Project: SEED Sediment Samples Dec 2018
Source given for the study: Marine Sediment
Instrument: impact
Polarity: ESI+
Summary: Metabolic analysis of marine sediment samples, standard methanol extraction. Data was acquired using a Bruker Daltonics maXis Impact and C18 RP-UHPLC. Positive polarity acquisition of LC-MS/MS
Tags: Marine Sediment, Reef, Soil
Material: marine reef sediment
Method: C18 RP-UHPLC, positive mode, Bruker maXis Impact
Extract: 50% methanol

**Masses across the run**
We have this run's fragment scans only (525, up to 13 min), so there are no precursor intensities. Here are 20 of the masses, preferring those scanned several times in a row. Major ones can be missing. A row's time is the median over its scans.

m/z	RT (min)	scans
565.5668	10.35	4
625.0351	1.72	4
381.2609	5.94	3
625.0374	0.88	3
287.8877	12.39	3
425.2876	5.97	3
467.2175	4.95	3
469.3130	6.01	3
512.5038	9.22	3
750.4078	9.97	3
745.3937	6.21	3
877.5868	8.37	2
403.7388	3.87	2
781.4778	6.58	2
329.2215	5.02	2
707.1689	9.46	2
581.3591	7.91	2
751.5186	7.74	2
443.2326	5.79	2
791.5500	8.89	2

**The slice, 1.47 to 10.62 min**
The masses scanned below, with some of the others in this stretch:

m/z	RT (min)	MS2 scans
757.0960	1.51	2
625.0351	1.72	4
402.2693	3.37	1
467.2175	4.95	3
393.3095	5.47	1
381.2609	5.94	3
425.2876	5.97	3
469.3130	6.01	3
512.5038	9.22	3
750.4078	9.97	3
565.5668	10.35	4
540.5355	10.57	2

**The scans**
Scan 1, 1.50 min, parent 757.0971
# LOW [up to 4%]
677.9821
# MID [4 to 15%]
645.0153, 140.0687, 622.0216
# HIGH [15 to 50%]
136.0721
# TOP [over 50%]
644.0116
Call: Best formula C22H22F2N8O20 as [M+H]+; not identified further.
Annotated peaks: 644.0116 C19H11FN7O18+; 136.0721 C3H10N3O3+

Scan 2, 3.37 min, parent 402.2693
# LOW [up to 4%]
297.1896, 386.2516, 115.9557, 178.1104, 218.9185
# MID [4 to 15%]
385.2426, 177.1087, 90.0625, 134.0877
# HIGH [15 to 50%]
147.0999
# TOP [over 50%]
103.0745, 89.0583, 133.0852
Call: The ion is C17H40NO9+. Another ion of the same compound would help confirm this. (p = 0.94).
Annotated peaks: 385.2426 C17H37O9+ (NH3 lost); 133.0852 C6H13O3+; 103.0745 C5H11O2+

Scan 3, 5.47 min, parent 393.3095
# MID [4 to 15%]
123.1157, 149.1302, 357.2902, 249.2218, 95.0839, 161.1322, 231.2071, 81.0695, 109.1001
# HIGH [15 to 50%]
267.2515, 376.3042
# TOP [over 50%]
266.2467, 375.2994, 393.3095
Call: The ion is C23H41N2O3+. (p = 0.94).
Annotated peaks: 393.3095 precursor; 375.2994 C23H39N2O2+ (H2O lost); 357.2902 C23H37N2O+ (2 H2O lost); 266.2467 C17H32NO+; 249.2218 C17H29O+; 231.2071 C12H27N2O2+; 161.1322 C12H17+; 123.1157 C9H15+; 109.1001 C8H13+; 81.0695 C6H9+

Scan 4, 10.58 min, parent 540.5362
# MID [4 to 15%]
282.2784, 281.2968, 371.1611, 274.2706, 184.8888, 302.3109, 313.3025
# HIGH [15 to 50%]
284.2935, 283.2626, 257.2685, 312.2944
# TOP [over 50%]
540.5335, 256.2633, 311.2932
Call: The ion is C34H70NO3+. (p = 0.99).
Annotated peaks: 540.5335 precursor; 311.2932 C20H39O2+; 284.2935 C18H38NO+; 283.2626 C18H35O2+; 282.2784 C18H36NO+; 256.2633 C16H34NO+

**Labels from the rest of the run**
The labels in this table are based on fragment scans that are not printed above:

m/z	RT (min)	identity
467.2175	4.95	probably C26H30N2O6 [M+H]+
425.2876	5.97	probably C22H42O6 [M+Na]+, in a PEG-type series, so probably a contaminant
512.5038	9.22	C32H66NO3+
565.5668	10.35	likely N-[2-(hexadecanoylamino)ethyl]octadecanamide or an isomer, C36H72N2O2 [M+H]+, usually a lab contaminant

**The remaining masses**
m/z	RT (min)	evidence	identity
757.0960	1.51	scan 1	probably C22H22F2N8O20 [M+H]+
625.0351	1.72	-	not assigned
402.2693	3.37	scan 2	probably C17H40NO9+
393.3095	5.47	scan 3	C23H41N2O3+
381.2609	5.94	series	likely a PEG-type polymer or detergent, one of a series with steps of C2H4O
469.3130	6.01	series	likely a PEG-type polymer or detergent, one of a series with steps of C2H4O
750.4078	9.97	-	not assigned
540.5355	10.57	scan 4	C34H70NO3+